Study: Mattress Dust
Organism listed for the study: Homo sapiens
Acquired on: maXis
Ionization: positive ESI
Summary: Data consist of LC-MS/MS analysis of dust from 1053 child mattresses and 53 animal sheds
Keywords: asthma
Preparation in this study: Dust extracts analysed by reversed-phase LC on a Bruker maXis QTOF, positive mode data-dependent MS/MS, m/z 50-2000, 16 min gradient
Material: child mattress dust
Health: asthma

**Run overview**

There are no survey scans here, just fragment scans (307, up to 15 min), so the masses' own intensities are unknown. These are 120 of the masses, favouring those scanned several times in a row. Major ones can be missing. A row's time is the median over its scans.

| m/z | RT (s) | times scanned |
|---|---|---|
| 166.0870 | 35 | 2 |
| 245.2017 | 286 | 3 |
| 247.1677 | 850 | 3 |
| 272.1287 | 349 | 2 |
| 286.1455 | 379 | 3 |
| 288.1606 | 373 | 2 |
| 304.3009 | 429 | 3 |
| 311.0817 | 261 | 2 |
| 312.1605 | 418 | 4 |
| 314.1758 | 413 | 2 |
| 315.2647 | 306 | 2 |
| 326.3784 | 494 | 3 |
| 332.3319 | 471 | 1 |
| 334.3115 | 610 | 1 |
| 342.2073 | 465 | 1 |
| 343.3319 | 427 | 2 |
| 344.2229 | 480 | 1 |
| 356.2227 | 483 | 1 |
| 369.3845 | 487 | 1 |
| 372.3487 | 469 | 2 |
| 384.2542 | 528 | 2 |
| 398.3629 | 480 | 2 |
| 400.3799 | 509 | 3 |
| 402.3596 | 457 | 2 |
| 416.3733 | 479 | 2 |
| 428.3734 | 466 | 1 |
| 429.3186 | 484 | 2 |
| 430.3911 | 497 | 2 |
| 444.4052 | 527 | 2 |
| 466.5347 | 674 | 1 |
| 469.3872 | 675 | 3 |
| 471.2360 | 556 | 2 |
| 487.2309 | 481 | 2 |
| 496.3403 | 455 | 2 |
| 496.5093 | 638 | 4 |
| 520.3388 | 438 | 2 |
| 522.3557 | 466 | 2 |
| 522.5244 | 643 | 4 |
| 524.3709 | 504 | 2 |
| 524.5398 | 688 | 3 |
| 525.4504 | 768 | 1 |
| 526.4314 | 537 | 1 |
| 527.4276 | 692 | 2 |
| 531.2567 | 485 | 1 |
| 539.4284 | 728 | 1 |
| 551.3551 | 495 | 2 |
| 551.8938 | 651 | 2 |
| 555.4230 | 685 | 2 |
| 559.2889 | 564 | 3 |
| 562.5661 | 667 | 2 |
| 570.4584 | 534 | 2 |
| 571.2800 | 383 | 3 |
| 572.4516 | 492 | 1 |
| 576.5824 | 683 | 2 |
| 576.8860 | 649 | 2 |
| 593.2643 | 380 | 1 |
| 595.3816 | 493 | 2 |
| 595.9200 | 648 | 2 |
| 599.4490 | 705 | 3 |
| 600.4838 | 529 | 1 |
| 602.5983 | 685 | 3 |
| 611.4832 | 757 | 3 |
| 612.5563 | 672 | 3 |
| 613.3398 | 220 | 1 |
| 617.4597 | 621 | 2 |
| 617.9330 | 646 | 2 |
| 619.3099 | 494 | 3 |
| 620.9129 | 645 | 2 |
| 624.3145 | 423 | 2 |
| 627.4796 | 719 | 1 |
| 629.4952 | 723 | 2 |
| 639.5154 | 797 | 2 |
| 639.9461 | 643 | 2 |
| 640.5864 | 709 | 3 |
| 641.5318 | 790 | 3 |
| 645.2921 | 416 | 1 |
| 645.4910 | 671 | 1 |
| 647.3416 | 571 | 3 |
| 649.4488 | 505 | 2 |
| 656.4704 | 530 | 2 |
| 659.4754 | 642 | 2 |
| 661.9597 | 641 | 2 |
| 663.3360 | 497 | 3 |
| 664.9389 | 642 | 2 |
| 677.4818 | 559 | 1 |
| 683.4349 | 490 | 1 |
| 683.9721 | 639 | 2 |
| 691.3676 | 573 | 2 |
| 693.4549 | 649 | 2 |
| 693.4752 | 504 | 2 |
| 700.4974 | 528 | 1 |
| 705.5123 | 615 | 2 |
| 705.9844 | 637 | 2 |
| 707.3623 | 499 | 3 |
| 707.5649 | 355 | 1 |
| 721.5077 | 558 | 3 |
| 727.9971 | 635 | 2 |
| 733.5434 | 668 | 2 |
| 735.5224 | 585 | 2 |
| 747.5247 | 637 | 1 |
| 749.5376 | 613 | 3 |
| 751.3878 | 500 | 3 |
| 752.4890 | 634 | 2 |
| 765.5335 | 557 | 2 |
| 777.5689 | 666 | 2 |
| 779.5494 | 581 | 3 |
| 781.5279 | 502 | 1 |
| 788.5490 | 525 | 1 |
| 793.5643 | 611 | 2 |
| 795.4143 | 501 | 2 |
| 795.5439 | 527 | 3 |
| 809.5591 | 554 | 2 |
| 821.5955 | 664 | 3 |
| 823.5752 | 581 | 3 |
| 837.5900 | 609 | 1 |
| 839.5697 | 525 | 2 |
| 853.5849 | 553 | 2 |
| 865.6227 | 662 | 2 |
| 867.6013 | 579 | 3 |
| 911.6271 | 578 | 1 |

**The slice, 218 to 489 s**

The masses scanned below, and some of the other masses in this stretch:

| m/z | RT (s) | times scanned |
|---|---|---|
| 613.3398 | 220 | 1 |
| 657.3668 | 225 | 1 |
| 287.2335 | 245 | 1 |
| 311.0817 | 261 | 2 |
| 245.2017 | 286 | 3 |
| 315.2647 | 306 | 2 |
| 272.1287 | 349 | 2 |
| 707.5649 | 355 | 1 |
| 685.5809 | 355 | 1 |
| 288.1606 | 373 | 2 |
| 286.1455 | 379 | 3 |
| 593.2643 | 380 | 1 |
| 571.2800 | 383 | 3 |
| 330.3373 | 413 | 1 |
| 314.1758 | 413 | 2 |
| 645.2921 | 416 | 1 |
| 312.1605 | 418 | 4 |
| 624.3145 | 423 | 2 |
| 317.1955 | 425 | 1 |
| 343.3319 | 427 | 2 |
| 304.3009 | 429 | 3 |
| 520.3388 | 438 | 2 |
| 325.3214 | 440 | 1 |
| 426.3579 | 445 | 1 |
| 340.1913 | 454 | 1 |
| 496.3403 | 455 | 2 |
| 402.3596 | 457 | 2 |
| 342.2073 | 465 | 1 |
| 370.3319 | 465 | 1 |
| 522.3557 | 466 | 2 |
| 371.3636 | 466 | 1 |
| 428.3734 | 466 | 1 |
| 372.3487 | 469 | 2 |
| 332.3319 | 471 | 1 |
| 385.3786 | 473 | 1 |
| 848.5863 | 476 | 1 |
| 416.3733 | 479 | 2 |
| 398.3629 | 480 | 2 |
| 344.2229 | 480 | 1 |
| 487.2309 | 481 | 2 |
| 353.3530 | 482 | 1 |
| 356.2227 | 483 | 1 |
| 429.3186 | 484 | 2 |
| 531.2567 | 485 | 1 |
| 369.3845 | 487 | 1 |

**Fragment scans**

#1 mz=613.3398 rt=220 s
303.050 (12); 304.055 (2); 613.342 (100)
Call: Ion formula C26H54NaO14+; adduct and structure open. This ion alone may not settle the call.

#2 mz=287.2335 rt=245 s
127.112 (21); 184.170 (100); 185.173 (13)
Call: Likely carboxymethyl-dimethyl-[3-(octanoylamino)propyl]azanium, CCCCCCCC(=O)NCCC[N+](C)(C)CC(=O)[O-] (C15H30N2O3, [M+H]+).
Candidates for C15H30N2O3 [M+H]+, with the chance of each:
82% carboxymethyl-dimethyl-[3-(octanoylamino)propyl]azanium, CCCCCCCC(=O)NCCC[N+](C)(C)CC(=O)[O-]
18% not listed
Assigned peaks:
127.112 = C8H15O+ (piece *C(=O)CCCCCCC)
184.170 = C11H22NO+ (piece *CCCNC(=O)CCCCCCC)

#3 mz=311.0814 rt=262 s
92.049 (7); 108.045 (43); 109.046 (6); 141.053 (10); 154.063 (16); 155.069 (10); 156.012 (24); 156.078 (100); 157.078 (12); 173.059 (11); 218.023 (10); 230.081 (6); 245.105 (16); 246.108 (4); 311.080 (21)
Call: Likely Sulfadimethoxine, COc1cc(NS(=O)(=O)c2ccc(N)cc2)nc(OC)n1 (C12H14N4O4S, [M+H]+). Likely class: Benzene and substituted derivatives.
Candidates for C12H14N4O4S [M+H]+, with the chance of each:
78% Sulfadimethoxine, COc1cc(NS(=O)(=O)c2ccc(N)cc2)nc(OC)n1
9% sulphamoprine, COc1cc(OC)nc(NS(=O)(=O)c2ccc(N)cc2)n1
5% Sulfadoxine, COc1ncnc(NS(=O)(=O)c2ccc(N)cc2)c1OC
8% not listed
Assigned peaks:
92.049 = C6H6N+ (piece *c1ccc(N)cc1)
108.045 = C6H6NO+
154.063 = C6H8N3O2+ (piece *Nc1cc(OC)nc(OC)n1)
156.012 = C6H6NO2S+ (piece *S(=O)(=O)c1ccc(N)cc1)
156.078 = C6H10N3O2+ (piece *Nc1cc(OC)nc(OC)n1)
218.023 = C6H8N3O4S+ (piece *S(=O)(=O)Nc1cc(OC)nc(OC)n1)
245.105 = C12H13N4O2+ (H2O2S lost)
311.080 = precursor

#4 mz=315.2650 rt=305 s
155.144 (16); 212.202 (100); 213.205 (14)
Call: [M+H]+ of C17H34N2O3; best candidate, uncertain: 2-[3-(decanoylamino)propyl-dimethylazaniumyl]acetate, CCCCCCCCCC(=O)NCCC[N+](C)(C)CC(=O)[O-].
Candidates for C17H34N2O3 [M+H]+, with the chance of each:
54% 2-[3-(decanoylamino)propyl-dimethylazaniumyl]acetate, CCCCCCCCCC(=O)NCCC[N+](C)(C)CC(=O)[O-]
46% not listed
Assigned peaks:
155.144 = C10H19O+
212.202 = C13H26NO+

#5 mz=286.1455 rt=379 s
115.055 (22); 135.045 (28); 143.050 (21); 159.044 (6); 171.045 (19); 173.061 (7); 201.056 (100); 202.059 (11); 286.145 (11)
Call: Level 2: Piperine | C17H19NO3 | [M+H]+ | O=C(C=CC=Cc1ccc2c(c1)OCO2)N1CCCCC1.
Assigned peaks:
115.055 = C9H7+
135.045 = C8H7O2+
143.050 = C10H7O+
159.044 = C10H7O2+
171.045 = C11H7O2+
173.061 = C11H9O2+ (piece *C=CC=Cc1ccc2c(c1)OCO2)
201.056 = C12H9O3+ (piece *C(=O)C=CC=Cc1ccc2c(c1)OCO2)
286.145 = precursor

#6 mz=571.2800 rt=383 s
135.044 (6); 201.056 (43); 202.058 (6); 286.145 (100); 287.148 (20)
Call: Elutes with scan 5, and together they fit one molecule, C17H19NO3, as [M+H]+ there and [2M+H]+ here. That would make the ion C34H39N2O6+.
Assigned peaks:
135.044 = C8H7O2+
201.056 = C12H9O3+
286.145 = C17H20NO3+

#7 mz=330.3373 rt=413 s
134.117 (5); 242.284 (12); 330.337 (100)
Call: Ion formula C20H44NO2+; adduct and structure open.
Assigned peaks:
134.117 = C6H16NO2+
242.284 = C16H36N+ (C4H8O2 lost)
330.337 = precursor

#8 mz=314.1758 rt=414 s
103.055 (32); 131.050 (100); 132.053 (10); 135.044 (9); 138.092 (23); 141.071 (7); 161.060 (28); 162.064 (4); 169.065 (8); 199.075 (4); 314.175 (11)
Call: Ion formula C19H24NO3+; adduct and structure open.
Assigned peaks:
103.055 = C8H7+
131.050 = C9H7O+
135.044 = C8H7O2+
138.092 = C8H12NO+
141.071 = C11H9+
161.060 = C10H9O2+
169.065 = C12H9O+
199.075 = C13H11O2+
314.175 = precursor

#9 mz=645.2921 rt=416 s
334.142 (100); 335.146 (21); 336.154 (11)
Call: [2M+Na]+ of C19H21NO3; best candidate, uncertain: Piperettine, O=C(C=CC=CC=Cc1ccc2c(c1)OCO2)N1CCCCC1. Likely class: Benzodioxoles. This ion alone may not settle the call.
Assigned peaks:
334.142 = C19H21NNaO3+

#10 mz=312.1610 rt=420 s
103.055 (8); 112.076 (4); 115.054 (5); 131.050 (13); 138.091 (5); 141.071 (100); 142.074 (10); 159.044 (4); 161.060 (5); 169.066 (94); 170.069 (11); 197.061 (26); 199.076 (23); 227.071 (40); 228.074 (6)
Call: Elutes with scan 9, and the two masses fit one molecule, C19H21NO3, as [2M+Na]+ there and [M+H]+ here. That would make the ion C19H22NO3+.
Assigned peaks:
103.055 = C8H7+
112.076 = C6H10NO+
115.054 = C9H7+
131.050 = C9H7O+
138.091 = C8H12NO+
141.071 = C11H9+
159.044 = C10H7O2+
161.060 = C10H9O2+
169.066 = C12H9O+
197.061 = C13H9O2+
199.076 = C13H11O2+
227.071 = C14H11O3+ (C5H11N lost)

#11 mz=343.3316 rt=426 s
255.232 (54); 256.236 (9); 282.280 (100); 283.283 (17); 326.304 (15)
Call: Likely formula C20H42N2O2 ([M+H]+, ion C20H43N2O2+).
Assigned peaks:
255.232 = C16H31O2+ (C4H12N2 lost)
282.280 = C18H36NO+ (C2H7NO lost)
326.304 = C20H40NO2+ (NH3 lost)

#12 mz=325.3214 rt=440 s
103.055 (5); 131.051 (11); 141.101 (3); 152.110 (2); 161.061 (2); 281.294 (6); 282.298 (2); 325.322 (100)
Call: Ion formula C20H41N2O+; adduct and structure open. A better scan would help confirm this.

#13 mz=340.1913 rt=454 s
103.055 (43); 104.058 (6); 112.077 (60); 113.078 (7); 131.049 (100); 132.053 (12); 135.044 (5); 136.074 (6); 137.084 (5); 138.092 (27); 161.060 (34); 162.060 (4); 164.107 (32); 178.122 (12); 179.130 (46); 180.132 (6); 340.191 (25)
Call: Ion formula C21H26NO3+; adduct and structure open. Likely class: Benzodioxoles.
Assigned peaks:
103.055 = C8H7+
112.077 = C6H10NO+
131.049 = C9H7O+
135.044 = C8H7O2+
138.092 = C8H12NO+
161.060 = C10H9O2+
164.107 = C10H14NO+
178.122 = C11H16NO+
340.191 = precursor

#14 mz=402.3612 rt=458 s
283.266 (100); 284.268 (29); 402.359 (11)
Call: [M]+ of C23H48NO4; probably 2-hexadecanoyloxyethyl-bis(2-hydroxyethyl)-methylazanium, CCCCCCCCCCCCCCCC(=O)OCC[N+](C)(CCO)CCO or a near isomer.
Assigned peaks:
283.266 = C18H35O2+
402.359 = precursor

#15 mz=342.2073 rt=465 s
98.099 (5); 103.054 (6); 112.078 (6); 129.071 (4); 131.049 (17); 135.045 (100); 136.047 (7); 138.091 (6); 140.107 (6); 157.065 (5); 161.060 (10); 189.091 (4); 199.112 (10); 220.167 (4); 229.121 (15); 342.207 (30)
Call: C21H27NO3, seen as [M+H]+. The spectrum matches Pipernonaline, O=C(C=CCCCCC=Cc1ccc2c(c1)OCO2)N1CCCCC1 (MSI level 2).
Assigned peaks:
103.054 = C8H7+
129.071 = C10H9+
131.049 = C9H7O+
135.045 = C8H7O2+
138.091 = C8H12NO+ (piece *C=CC(=O)N1CCCCC1)
140.107 = C8H14NO+ (piece *C=CC(=O)N1CCCCC1)
157.065 = C11H9O+
161.060 = C10H9O2+ (piece *CC=Cc1ccc2c(c1)OCO2)
189.091 = C12H13O2+ (piece *CCCC=Cc1ccc2c(c1)OCO2)
199.112 = C14H15O+
229.121 = C15H17O2+ (piece *C=CCCCCC=Cc1ccc2c(c1)OCO2)
342.207 = precursor

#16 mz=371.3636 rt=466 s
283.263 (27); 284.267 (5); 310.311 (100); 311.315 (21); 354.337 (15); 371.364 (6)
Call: Likely formula C22H46N2O2 ([M+H]+, ion C22H47N2O2+).
Assigned peaks:
283.263 = C18H35O2+ (C4H12N2 lost)
310.311 = C20H40NO+ (C2H7NO lost)
354.337 = C22H44NO2+ (NH3 lost)
371.364 = precursor

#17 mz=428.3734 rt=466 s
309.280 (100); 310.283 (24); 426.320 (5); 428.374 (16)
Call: Tentatively CCCCCCCCC=CCCCCCCCC(=O)OCC[N+](C)(CCO)CCO or a related isomer (C25H50NO4, [M]+).
Assigned peaks:
309.280 = C20H37O2+
428.374 = precursor

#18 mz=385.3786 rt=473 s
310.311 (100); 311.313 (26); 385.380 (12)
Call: Ion formula probably C23H49N2O2+.
Candidates for C23H48N2O2 [M+H]+, with the chance of each:
20% N-[2-(1-hydroxypropylamino)ethyl]octadecanamide, CCCCCCCCCCCCCCCCCC(=O)NCCNC(O)CC
6% N-[2-(3-hydroxypropylamino)ethyl]octadecanamide, CCCCCCCCCCCCCCCCCC(=O)NCCNCCCO
4% N-[2-[2-hydroxyethyl(methyl)amino]ethyl]octadecanamide, CCCCCCCCCCCCCCCCCC(=O)NCCN(C)CCO
70% not listed
Assigned peaks:
310.311 = C20H40NO+ (C3H9NO lost)
385.380 = precursor

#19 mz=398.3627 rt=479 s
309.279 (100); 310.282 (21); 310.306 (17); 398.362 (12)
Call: Ion formula C24H48NO3+; adduct and structure open. A better scan would help confirm this.
Candidates for C24H48NO3 [M]+, with the chance of each:
18% CCCCCCCCC=CCCCCCCCC(=O)OCC[N+](C)(C)CCO
82% not listed
Assigned peaks:
309.279 = C20H37O2+ (C4H11NO lost)
398.362 = precursor

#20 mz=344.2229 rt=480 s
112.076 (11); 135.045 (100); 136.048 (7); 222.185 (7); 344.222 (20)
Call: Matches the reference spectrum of Piperolein B. Formula C21H29NO3, ion [M+H]+, structure O=C(CCCCCCC=Cc1ccc2c(c1)OCO2)N1CCCCC1.
Assigned peaks:
112.076 = C6H10NO+ (piece *C(=O)N1CCCCC1)
135.045 = C8H7O2+
222.185 = C14H24NO+ (piece *C=CCCCCCCC(=O)N1CCCCC1)
344.222 = precursor

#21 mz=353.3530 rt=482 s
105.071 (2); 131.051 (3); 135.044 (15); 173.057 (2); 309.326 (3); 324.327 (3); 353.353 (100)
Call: Ion formula probably C22H45N2O+. A better scan would help confirm this.

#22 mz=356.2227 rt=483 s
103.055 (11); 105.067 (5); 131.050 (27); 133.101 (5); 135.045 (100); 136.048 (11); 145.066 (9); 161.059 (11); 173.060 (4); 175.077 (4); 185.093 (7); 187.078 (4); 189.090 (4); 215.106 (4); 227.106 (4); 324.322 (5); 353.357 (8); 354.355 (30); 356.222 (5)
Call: Ion formula C22H30NO3+; adduct and structure open.
Assigned peaks:
103.055 = C8H7+
131.050 = C9H7O+
133.101 = C10H13+
135.045 = C8H7O2+
145.066 = C10H9O+
161.059 = C10H9O2+
173.060 = C11H9O2+
175.077 = C11H11O2+
187.078 = C12H11O2+
227.106 = C15H15O2+
356.222 = precursor

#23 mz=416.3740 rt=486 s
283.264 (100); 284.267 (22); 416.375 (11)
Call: Ion formula probably C24H50NO4+.
Assigned peaks:
283.264 = C18H35O2+
416.375 = precursor

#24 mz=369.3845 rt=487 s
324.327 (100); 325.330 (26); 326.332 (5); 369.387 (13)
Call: [M+H]+ of C23H48N2O; probably Stearamidopropyl dimethylamine, CCCCCCCCCCCCCCCCCC(=O)NCCCN(C)C or a near isomer. Likely class: Fatty Acyls.
Assigned peaks:
324.327 = C21H42NO+ (C2H7N lost)
369.387 = precursor

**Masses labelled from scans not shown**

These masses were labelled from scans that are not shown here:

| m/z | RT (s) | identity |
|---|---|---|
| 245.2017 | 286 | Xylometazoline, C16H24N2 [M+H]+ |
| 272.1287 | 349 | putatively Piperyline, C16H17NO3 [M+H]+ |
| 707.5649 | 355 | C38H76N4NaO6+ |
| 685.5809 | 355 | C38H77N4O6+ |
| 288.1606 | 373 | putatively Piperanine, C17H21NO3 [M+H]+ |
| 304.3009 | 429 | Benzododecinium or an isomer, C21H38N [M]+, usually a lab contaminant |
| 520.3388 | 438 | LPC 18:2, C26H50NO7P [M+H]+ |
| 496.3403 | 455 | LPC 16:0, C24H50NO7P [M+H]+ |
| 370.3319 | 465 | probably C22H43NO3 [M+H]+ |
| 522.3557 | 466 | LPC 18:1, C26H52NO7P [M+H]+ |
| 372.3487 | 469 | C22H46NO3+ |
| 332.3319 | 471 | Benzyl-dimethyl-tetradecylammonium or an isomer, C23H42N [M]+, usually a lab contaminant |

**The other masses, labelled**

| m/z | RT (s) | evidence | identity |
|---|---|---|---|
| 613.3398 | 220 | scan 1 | probably C26H54NaO14+ |
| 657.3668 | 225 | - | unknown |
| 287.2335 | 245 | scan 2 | likely carboxymethyl-dimethyl-[3-(octanoylamino)propyl]azanium, C15H30N2O3 [M+H]+, usually a lab contaminant |
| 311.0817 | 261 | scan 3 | likely Sulfadimethoxine, C12H14N4O4S [M+H]+, often an added standard |
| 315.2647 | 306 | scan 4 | tentatively 2-[3-(decanoylamino)propyl-dimethylazaniumyl]acetate, C17H34N2O3 [M+H]+, usually a lab contaminant |
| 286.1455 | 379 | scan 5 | putatively Piperine, C17H19NO3 [M+H]+ |
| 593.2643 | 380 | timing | probably [2M+Na]+ of the molecule that gives 286.1455 (putatively Piperine) |
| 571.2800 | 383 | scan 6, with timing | probably [2M+H]+ of the molecule that gives 286.1455 (putatively Piperine) |
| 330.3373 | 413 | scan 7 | C20H44NO2+ |
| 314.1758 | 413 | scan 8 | C19H24NO3+ |
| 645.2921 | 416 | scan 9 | tentatively Piperettine, C19H21NO3 [2M+Na]+ |
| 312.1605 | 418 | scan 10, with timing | probably [M+H]+ of the molecule that gives 645.2921 (tentatively Piperettine) |
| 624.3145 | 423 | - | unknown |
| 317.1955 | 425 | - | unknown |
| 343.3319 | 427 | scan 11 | probably C20H42N2O2 [M+H]+ |
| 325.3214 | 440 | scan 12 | probably C20H41N2O+ |
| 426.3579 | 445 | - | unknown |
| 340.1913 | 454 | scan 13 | C21H26NO3+ |
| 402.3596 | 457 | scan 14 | likely 2-hexadecanoyloxyethyl-bis(2-hydroxyethyl)-methylazanium or an isomer, C23H48NO4 [M]+, usually a lab contaminant |
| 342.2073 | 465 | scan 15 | putatively Pipernonaline, C21H27NO3 [M+H]+ |
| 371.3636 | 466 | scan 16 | probably C22H46N2O2 [M+H]+ |
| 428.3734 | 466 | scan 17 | tentatively CCCCCCCCC=CCCCCCCCC(=O)OCC[N+](C)(CCO)CCO or an isomer, C25H50NO4 [M]+, usually a lab contaminant |
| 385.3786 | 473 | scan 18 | tentatively C23H49N2O2+ |
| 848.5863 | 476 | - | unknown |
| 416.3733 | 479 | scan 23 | tentatively C24H50NO4+ |
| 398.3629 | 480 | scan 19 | probably C24H48NO3+ |
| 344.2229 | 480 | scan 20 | putatively Piperolein B, C21H29NO3 [M+H]+ |
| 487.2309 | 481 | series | probably a PEG-type polymer or detergent, in a series 44.026 Da apart in neutral mass |
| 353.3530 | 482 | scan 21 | tentatively C22H45N2O+ |
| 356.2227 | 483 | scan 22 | C22H30NO3+ |
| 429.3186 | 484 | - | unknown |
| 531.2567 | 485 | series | probably a PEG-type polymer or detergent, in a series 44.026 Da apart in neutral mass |
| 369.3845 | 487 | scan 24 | likely Stearamidopropyl dimethylamine or an isomer, C23H48N2O [M+H]+, usually a lab contaminant |

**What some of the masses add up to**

- At 379 s, 3 masses probably come from one molecule, putatively Piperine (C17H19NO3): 286.1455 [M+H]+, 571.2800 [2M+H]+ and 593.2643 [2M+Na]+.
- At 416 s, 2 masses probably come from one molecule, tentatively Piperettine (C19H21NO3): 645.2921 [2M+Na]+ and 312.1605 [M+H]+.